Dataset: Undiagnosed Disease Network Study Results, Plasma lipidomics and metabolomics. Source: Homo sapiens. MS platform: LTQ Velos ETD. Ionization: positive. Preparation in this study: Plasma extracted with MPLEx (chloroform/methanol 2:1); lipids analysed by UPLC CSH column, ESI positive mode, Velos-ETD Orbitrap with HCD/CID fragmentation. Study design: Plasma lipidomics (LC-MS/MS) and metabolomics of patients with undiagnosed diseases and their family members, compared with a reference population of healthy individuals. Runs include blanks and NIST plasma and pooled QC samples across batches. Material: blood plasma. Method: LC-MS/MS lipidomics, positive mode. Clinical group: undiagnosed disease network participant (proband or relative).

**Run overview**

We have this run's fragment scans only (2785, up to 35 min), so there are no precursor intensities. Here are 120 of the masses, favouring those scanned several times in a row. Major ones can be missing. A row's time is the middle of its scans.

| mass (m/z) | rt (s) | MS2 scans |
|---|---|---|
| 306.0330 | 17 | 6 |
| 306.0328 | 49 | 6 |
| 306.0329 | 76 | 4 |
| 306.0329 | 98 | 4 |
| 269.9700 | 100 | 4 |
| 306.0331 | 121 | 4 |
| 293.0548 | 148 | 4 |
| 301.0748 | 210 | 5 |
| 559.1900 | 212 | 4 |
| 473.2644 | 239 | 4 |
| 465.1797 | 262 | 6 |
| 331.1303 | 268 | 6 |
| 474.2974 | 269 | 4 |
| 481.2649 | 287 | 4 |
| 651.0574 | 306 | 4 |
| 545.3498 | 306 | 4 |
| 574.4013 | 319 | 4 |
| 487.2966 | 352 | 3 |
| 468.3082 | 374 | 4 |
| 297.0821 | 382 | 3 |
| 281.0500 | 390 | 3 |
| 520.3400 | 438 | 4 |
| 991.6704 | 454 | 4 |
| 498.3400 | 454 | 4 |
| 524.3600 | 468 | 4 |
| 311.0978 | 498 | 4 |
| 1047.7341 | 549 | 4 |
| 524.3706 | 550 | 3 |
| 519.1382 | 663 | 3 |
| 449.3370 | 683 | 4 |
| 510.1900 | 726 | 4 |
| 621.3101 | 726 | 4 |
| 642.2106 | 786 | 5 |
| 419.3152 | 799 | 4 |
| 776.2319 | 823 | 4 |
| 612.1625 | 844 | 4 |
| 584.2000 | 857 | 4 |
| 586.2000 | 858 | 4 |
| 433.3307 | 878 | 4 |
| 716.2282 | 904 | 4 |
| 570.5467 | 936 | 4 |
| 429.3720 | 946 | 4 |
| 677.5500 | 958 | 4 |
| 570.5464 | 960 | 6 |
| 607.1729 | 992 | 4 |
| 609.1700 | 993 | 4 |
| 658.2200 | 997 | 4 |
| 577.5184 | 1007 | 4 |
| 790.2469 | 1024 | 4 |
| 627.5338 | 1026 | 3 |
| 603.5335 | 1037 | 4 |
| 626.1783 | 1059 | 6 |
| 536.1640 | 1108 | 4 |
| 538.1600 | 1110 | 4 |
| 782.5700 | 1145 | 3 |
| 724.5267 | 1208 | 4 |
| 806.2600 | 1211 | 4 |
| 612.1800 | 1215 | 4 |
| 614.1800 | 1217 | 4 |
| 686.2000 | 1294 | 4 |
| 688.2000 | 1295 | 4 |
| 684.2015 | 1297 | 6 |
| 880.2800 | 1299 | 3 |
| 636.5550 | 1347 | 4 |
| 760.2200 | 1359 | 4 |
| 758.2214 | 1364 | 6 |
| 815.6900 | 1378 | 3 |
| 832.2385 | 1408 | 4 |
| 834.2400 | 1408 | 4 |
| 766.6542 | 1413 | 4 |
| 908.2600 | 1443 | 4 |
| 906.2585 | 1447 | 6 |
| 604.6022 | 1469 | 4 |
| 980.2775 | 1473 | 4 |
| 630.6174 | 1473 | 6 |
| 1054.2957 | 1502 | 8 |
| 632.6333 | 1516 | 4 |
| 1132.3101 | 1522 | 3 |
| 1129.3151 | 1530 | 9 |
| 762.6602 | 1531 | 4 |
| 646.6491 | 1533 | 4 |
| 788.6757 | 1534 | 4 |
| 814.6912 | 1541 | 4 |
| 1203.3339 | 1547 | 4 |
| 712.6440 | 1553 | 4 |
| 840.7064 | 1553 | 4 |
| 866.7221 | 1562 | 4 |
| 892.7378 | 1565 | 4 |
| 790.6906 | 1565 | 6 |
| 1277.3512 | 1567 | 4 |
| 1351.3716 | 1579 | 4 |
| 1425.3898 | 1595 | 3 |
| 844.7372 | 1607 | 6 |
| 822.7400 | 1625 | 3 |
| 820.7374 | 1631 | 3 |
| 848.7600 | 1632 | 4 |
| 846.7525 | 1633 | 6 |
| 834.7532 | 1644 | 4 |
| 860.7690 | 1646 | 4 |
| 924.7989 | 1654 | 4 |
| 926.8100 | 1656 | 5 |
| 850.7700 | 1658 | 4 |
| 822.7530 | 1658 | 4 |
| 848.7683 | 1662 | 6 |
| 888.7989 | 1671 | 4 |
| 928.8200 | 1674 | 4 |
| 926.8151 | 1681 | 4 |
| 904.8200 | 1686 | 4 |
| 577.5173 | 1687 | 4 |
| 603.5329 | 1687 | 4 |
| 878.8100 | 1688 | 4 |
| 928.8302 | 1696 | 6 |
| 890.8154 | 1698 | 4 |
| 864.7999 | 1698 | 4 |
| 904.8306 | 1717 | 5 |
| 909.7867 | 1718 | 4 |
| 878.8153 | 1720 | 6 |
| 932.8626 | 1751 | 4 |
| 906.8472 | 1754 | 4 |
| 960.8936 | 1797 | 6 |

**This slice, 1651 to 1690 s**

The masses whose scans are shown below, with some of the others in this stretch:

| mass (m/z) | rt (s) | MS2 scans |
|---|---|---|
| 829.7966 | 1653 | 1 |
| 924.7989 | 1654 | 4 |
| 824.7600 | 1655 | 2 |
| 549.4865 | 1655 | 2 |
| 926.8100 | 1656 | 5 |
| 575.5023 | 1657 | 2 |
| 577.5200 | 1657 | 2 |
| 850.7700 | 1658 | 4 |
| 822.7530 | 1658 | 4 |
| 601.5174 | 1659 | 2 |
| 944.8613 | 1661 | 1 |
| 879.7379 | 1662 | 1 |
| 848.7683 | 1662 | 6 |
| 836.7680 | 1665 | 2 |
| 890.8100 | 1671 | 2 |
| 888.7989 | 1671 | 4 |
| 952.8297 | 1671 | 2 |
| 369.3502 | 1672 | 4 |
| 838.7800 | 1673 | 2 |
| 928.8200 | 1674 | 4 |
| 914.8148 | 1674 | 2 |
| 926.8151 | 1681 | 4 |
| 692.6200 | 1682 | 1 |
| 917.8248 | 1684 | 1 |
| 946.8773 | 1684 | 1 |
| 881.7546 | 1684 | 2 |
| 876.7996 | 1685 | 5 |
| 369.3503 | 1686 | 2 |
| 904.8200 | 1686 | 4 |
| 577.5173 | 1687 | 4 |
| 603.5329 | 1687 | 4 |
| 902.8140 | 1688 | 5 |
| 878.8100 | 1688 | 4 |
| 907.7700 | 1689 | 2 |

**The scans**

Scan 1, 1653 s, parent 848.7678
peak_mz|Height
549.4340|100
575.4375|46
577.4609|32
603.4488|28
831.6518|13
Ion formula probably C53H102NO6+. Much of the strong signal is not assigned to this ion.

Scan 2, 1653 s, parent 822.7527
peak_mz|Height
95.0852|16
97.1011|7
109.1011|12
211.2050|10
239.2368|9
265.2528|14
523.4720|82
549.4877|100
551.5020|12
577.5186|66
Level 3: TG 48:1 | C51H96O6 | [M+NH4]+.
Annotated peaks: 95.0852: C7H11+; 97.1011: C7H13+; 109.1011: C8H13+; 211.2050: C14H27O+; 239.2368: C16H31O+; 265.2528: C18H33O+; 523.4720: C33H63O4+; 549.4877: C35H65O4+; 551.5020: C35H67O4+; 577.5186: C37H69O4+

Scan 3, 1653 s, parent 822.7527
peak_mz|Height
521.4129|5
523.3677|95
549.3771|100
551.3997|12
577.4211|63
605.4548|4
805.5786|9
Ion formula probably C51H100NO6+. Much of the strong signal is not assigned to this ion.

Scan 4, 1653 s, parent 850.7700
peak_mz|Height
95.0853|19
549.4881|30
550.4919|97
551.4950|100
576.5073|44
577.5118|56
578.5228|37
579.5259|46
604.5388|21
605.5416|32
By mass alone: 95.0853 C7H11+. Formula: undetermined. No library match.

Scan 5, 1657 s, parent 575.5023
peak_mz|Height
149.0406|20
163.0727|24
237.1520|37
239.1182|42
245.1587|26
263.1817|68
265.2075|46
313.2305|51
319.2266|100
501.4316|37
Ion formula probably C37H67O4+. Much of the strong signal is not assigned to this ion.

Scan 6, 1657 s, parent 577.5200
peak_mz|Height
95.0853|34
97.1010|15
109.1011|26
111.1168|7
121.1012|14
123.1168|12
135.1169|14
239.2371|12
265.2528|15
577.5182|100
Ion formula C37H69O4+; adduct and structure open. Estimated probability 1.00. Likely class: Glycerolipids.
Annotated peaks: 95.0853: C7H11+; 97.1010: C7H13+; 109.1011: C8H13+; 111.1168: C8H15+; 121.1012: C9H13+; 123.1168: C9H15+; 135.1169: C10H15+; 239.2371: C16H31O+; 265.2528: C18H33O+; 577.5182: precursor

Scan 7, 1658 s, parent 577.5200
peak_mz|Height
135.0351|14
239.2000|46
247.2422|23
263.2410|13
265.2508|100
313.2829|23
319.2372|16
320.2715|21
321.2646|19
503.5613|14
Ion formula probably C37H69O4+. A better scan would help confirm this.

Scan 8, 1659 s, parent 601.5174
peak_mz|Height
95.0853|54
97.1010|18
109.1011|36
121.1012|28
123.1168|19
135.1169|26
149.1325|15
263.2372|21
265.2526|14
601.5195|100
Ion formula probably C39H69O4+. Estimated probability 0.85.
Annotated peaks: 95.0853: C7H11+; 97.1010: C7H13+; 109.1011: C8H13+; 121.1012: C9H13+; 123.1168: C9H15+; 135.1169: C10H15+; 149.1325: C11H17+; 263.2372: C18H31O+; 265.2526: C18H33O+; 601.5195: precursor

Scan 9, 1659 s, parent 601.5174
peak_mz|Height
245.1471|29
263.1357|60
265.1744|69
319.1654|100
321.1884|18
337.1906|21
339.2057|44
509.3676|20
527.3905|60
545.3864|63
Ion formula probably C39H69O4+. A better scan would help confirm this. Much of the strong signal is not assigned to this ion.

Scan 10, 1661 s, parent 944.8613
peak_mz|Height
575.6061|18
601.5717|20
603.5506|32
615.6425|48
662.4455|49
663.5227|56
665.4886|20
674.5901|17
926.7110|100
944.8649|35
Ion formula probably C60H114NO6+.

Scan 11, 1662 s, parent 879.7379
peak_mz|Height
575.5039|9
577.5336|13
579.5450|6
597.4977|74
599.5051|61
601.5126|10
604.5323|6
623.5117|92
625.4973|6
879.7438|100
Ion formula probably C55H100NaO6+. A better scan would help confirm this.

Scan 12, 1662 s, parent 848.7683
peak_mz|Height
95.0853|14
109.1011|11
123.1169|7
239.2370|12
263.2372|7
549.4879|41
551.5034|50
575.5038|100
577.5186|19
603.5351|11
Lipid: TG 50:2 (C53H98O6, [M+NH4]+).
Annotated peaks: 95.0853: C7H11+; 109.1011: C8H13+; 123.1169: C9H15+; 239.2370: C16H31O+; 263.2372: C18H31O+; 549.4879: C35H65O4+; 551.5034: C35H67O4+; 575.5038: C37H67O4+; 577.5186: C37H69O4+; 603.5351: C39H71O4+

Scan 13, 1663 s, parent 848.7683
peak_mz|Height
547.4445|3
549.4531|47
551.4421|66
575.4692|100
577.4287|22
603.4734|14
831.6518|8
Ion formula C53H102NO6+; adduct and structure open. A better scan would help confirm this. Much of the strong signal is not assigned to this ion.

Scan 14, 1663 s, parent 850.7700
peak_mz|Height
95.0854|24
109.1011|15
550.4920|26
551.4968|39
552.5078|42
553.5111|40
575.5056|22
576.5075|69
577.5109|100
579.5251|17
By mass alone: 109.1011 C8H13+, 95.0854 C7H11+. Formula: undetermined. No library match.

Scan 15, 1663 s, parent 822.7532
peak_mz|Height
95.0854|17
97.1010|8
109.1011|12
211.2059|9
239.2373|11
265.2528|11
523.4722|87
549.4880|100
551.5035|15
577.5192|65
[M+NH4]+ of TG 48:1, C51H96O6 (rule-based lipid annotation).
Annotated peaks: 95.0854: C7H11+; 97.1010: C7H13+; 109.1011: C8H13+; 211.2059: C14H27O+; 239.2373: C16H31O+; 265.2528: C18H33O+; 523.4722: C33H63O4+; 549.4880: C35H65O4+; 551.5035: C35H67O4+; 577.5192: C37H69O4+

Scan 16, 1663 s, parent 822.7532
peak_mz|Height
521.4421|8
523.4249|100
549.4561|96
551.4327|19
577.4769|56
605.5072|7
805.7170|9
Ion formula probably C51H100NO6+. A better scan would help confirm this. Much of the strong signal is not assigned to this ion.

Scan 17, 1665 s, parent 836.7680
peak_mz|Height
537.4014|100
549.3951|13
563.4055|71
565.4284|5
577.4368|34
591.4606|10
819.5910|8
Ion formula C52H102NO6+; adduct and structure open. A better scan would help confirm this. Much of the strong signal is not assigned to this ion.

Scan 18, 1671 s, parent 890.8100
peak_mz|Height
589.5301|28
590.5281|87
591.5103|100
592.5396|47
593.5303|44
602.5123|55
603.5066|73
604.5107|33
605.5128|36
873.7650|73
Ion formula C56H106NO6+; adduct and structure open. The selected precursor is its M+2 isotope peak.

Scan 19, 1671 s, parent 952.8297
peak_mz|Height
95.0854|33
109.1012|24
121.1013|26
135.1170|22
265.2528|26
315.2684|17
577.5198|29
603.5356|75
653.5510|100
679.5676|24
Lipid: TG 58:6 (C61H106O6, [M+NH4]+).
Annotated peaks: 95.0854: C7H11+; 109.1012: C8H13+; 121.1013: C9H13+; 135.1170: C10H15+; 265.2528: C18H33O+; 315.2684: C22H35O+; 577.5198: C37H69O4+; 603.5356: C39H71O4+; 653.5510: C43H73O4+; 679.5676: C45H75O4+

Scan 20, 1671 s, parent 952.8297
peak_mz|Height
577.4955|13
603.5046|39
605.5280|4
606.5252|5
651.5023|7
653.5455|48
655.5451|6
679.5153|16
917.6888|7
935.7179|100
Ion formula C61H110NO6+; adduct and structure open. Much of the strong signal is not assigned to this ion.

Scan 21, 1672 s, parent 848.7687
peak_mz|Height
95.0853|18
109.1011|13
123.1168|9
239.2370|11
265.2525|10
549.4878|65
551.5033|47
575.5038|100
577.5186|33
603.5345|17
Level 3: TG 50:2 | C53H98O6 | [M+NH4]+.
Annotated peaks: 95.0853: C7H11+; 109.1011: C8H13+; 123.1168: C9H15+; 239.2370: C16H31O+; 265.2525: C18H33O+; 549.4878: C35H65O4+; 551.5033: C35H67O4+; 575.5038: C37H67O4+; 577.5186: C37H69O4+; 603.5345: C39H71O4+

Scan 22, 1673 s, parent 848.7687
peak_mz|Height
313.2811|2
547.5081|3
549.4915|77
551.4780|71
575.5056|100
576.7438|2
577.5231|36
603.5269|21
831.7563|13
Level 3: TG 50:2 | C53H98O6 | [M+NH4]+.
Annotated peaks: 575.5056: C37H67O4+

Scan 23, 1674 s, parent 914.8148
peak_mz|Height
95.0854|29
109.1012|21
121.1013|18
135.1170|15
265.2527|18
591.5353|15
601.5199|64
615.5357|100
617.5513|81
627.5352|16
[M+NH4]+ of TG 55:4, C58H104O6 (rule-based lipid annotation).
Annotated peaks: 95.0854: C7H11+; 109.1012: C8H13+; 121.1013: C9H13+; 135.1170: C10H15+; 265.2527: C18H33O+; 591.5353: C38H71O4+; 601.5199: C39H69O4+; 615.5357: C40H71O4+; 617.5513: C40H73O4+; 627.5352: C41H71O4+

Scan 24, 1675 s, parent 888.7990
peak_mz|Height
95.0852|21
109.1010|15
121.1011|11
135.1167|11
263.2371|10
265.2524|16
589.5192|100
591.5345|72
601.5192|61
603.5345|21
triacylglycerol; TG 53:3; C56H102O6; [M+NH4]+.
Annotated peaks: 95.0852: C7H11+; 109.1010: C8H13+; 121.1011: C9H13+; 135.1167: C10H15+; 263.2371: C18H31O+; 265.2524: C18H33O+; 589.5192: C38H69O4+; 591.5345: C38H71O4+; 601.5192: C39H69O4+; 603.5345: C39H71O4+

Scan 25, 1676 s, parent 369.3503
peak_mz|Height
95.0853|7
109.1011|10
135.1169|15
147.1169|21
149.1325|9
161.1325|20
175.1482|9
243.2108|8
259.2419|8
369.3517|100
Ion formula C27H45+; adduct and structure open. Estimated probability 1.00. Likely class: Steroids and steroid derivatives.
Annotated peaks: 95.0853: C7H11+; 109.1011: C8H13+; 135.1169: C10H15+; 147.1169: C11H15+; 149.1325: C11H17+; 161.1325: C12H17+; 175.1482: C13H19+ loss of C14H26; 243.2108: C18H27+ loss of C9H18; 259.2419: C19H31+ loss of C8H14; 369.3517: precursor

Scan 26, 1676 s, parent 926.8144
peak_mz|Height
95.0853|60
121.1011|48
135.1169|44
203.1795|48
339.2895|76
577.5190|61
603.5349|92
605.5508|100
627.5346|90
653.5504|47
[M+NH4]+ of TG 56:5, C59H104O6 (rule-based lipid annotation).
Annotated peaks: 95.0853: C7H11+; 121.1011: C9H13+; 135.1169: C10H15+; 203.1795: C15H23+; 339.2895: C21H39O3+; 577.5190: C37H69O4+; 603.5349: C39H71O4+; 605.5508: C39H73O4+; 627.5346: C41H71O4+; 653.5504: C43H73O4+

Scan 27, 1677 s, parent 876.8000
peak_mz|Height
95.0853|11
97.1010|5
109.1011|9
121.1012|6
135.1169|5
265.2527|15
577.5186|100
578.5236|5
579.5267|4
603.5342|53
Lipid: TG 52:2 (C55H102O6, [M+NH4]+).
Annotated peaks: 95.0853: C7H11+; 97.1010: C7H13+; 109.1011: C8H13+; 121.1012: C9H13+; 135.1169: C10H15+; 265.2527: C18H33O+; 577.5186: C37H69O4+; 603.5342: C39H71O4+

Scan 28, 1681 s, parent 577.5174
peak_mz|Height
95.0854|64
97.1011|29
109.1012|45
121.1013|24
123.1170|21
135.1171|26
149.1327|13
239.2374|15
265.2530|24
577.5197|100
Ion formula C37H69O4+; adduct and structure open. Estimated probability 1.00. Likely class: Glycerolipids.
Annotated peaks: 95.0854: C7H11+; 97.1011: C7H13+; 109.1012: C8H13+; 121.1013: C9H13+; 123.1170: C9H15+; 135.1171: C10H15+; 149.1327: C11H17+; 239.2374: C16H31O+; 265.2530: C18H33O+; 577.5197: precursor

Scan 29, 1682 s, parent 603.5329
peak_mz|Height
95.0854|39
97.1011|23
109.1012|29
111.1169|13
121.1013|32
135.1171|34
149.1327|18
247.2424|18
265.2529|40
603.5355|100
Ion formula C39H71O4+; adduct and structure open. Estimated probability 1.00. Likely class: Glycerolipids.
Annotated peaks: 95.0854: C7H11+; 97.1011: C7H13+; 109.1012: C8H13+; 111.1169: C8H15+; 121.1013: C9H13+; 135.1171: C10H15+; 149.1327: C11H17+; 247.2424: C18H31+; 265.2529: C18H33O+; 603.5355: precursor

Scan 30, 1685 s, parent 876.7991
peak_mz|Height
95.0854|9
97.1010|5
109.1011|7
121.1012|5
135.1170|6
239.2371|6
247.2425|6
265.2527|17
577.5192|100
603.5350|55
triacylglycerol; TG 52:2; C55H102O6; [M+NH4]+.
Annotated peaks: 95.0854: C7H11+; 97.1010: C7H13+; 109.1011: C8H13+; 121.1012: C9H13+; 135.1170: C10H15+; 239.2371: C16H31O+; 247.2425: C18H31+; 265.2527: C18H33O+; 577.5192: C37H69O4+; 603.5350: C39H71O4+

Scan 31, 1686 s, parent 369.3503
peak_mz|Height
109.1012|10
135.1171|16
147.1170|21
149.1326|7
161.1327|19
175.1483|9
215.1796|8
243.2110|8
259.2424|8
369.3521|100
Ion formula C27H45+; adduct and structure open. Estimated probability 1.00. Likely class: Steroids and steroid derivatives.
Annotated peaks: 109.1012: C8H13+; 135.1171: C10H15+; 147.1170: C11H15+; 149.1326: C11H17+; 161.1327: C12H17+; 175.1483: C13H19+ loss of C14H26; 215.1796: C16H23+ loss of C11H22; 243.2110: C18H27+ loss of C9H18; 259.2424: C19H31+ loss of C8H14; 369.3521: precursor

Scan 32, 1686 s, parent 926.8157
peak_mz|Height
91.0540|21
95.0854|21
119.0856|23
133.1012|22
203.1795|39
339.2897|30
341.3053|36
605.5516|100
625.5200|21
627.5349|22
triacylglycerol; TG 56:5; C59H104O6; [M+NH4]+. Sum composition; the individual chains are not resolved.
Annotated peaks: 91.0540: C7H7+; 95.0854: C7H11+; 119.0856: C9H11+; 133.1012: C10H13+; 203.1795: C15H23+; 339.2897: C21H39O3+; 341.3053: C21H41O3+; 605.5516: C39H73O4+; 625.5200: C41H69O4+; 627.5349: C41H71O4+

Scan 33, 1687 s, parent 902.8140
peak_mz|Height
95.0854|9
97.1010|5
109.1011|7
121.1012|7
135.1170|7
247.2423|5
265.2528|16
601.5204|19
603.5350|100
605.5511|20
triacylglycerol; TG 54:3; C57H104O6; [M+NH4]+.
Annotated peaks: 95.0854: C7H11+; 97.1010: C7H13+; 109.1011: C8H13+; 121.1012: C9H13+; 135.1170: C10H15+; 247.2423: C18H31+; 265.2528: C18H33O+; 601.5204: C39H69O4+; 603.5350: C39H71O4+; 605.5511: C39H73O4+

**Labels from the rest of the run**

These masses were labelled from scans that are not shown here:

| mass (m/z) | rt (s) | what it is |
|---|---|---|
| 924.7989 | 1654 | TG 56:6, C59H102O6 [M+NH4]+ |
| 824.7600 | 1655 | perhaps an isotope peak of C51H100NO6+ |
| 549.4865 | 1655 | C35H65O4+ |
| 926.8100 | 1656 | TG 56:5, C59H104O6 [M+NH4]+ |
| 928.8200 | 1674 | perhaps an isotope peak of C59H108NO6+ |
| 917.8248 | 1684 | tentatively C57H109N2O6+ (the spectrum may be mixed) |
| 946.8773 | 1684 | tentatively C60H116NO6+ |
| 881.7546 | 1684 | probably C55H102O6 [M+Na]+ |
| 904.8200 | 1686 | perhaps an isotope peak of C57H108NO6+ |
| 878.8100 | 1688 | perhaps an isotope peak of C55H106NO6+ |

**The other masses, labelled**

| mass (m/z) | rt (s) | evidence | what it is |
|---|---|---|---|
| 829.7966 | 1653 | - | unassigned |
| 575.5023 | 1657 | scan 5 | tentatively C37H67O4+ (the spectrum may be mixed) |
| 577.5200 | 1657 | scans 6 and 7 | C37H69O4+ |
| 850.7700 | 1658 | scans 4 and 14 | unassigned |
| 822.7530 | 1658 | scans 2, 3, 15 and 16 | TG 48:1, C51H96O6 [M+NH4]+ |
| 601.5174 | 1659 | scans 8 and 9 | tentatively C39H69O4+ |
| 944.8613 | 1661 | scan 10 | tentatively C60H114NO6+ |
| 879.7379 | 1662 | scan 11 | tentatively C55H100NaO6+ |
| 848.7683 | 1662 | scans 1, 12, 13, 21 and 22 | TG 50:2, C53H98O6 [M+NH4]+ |
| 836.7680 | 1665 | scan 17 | probably C52H102NO6+ (the spectrum may be mixed) |
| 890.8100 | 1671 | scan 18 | perhaps an isotope peak of C56H106NO6+ |
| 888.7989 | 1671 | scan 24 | TG 53:3, C56H102O6 [M+NH4]+ |
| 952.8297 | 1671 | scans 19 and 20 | TG 58:6, C61H106O6 [M+NH4]+ |
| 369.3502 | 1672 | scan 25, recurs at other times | C27H45+ (perhaps background, or a peak's tail) |
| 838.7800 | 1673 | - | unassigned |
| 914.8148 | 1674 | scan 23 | TG 55:4, C58H104O6 [M+NH4]+ |
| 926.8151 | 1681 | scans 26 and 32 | TG 56:5, C59H104O6 [M+NH4]+ |
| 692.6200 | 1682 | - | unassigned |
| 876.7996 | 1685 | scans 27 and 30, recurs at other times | TG 52:2, C55H102O6 [M+NH4]+ (perhaps background, or a peak's tail) |
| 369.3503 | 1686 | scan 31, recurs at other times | C27H45+ (perhaps background, or a peak's tail) |
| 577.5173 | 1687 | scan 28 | C37H69O4+ |
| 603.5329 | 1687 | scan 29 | C39H71O4+ |
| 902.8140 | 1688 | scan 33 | TG 54:3, C57H104O6 [M+NH4]+ |
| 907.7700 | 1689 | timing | probably [M+Na]+ of the molecule that gives 902.8140 (TG 54:3) |

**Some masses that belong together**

- At 1688 s, 2 masses probably come from one molecule, TG 54:3 (C57H104O6): 902.8140 [M+NH4]+ and 907.7700 [M+Na]+.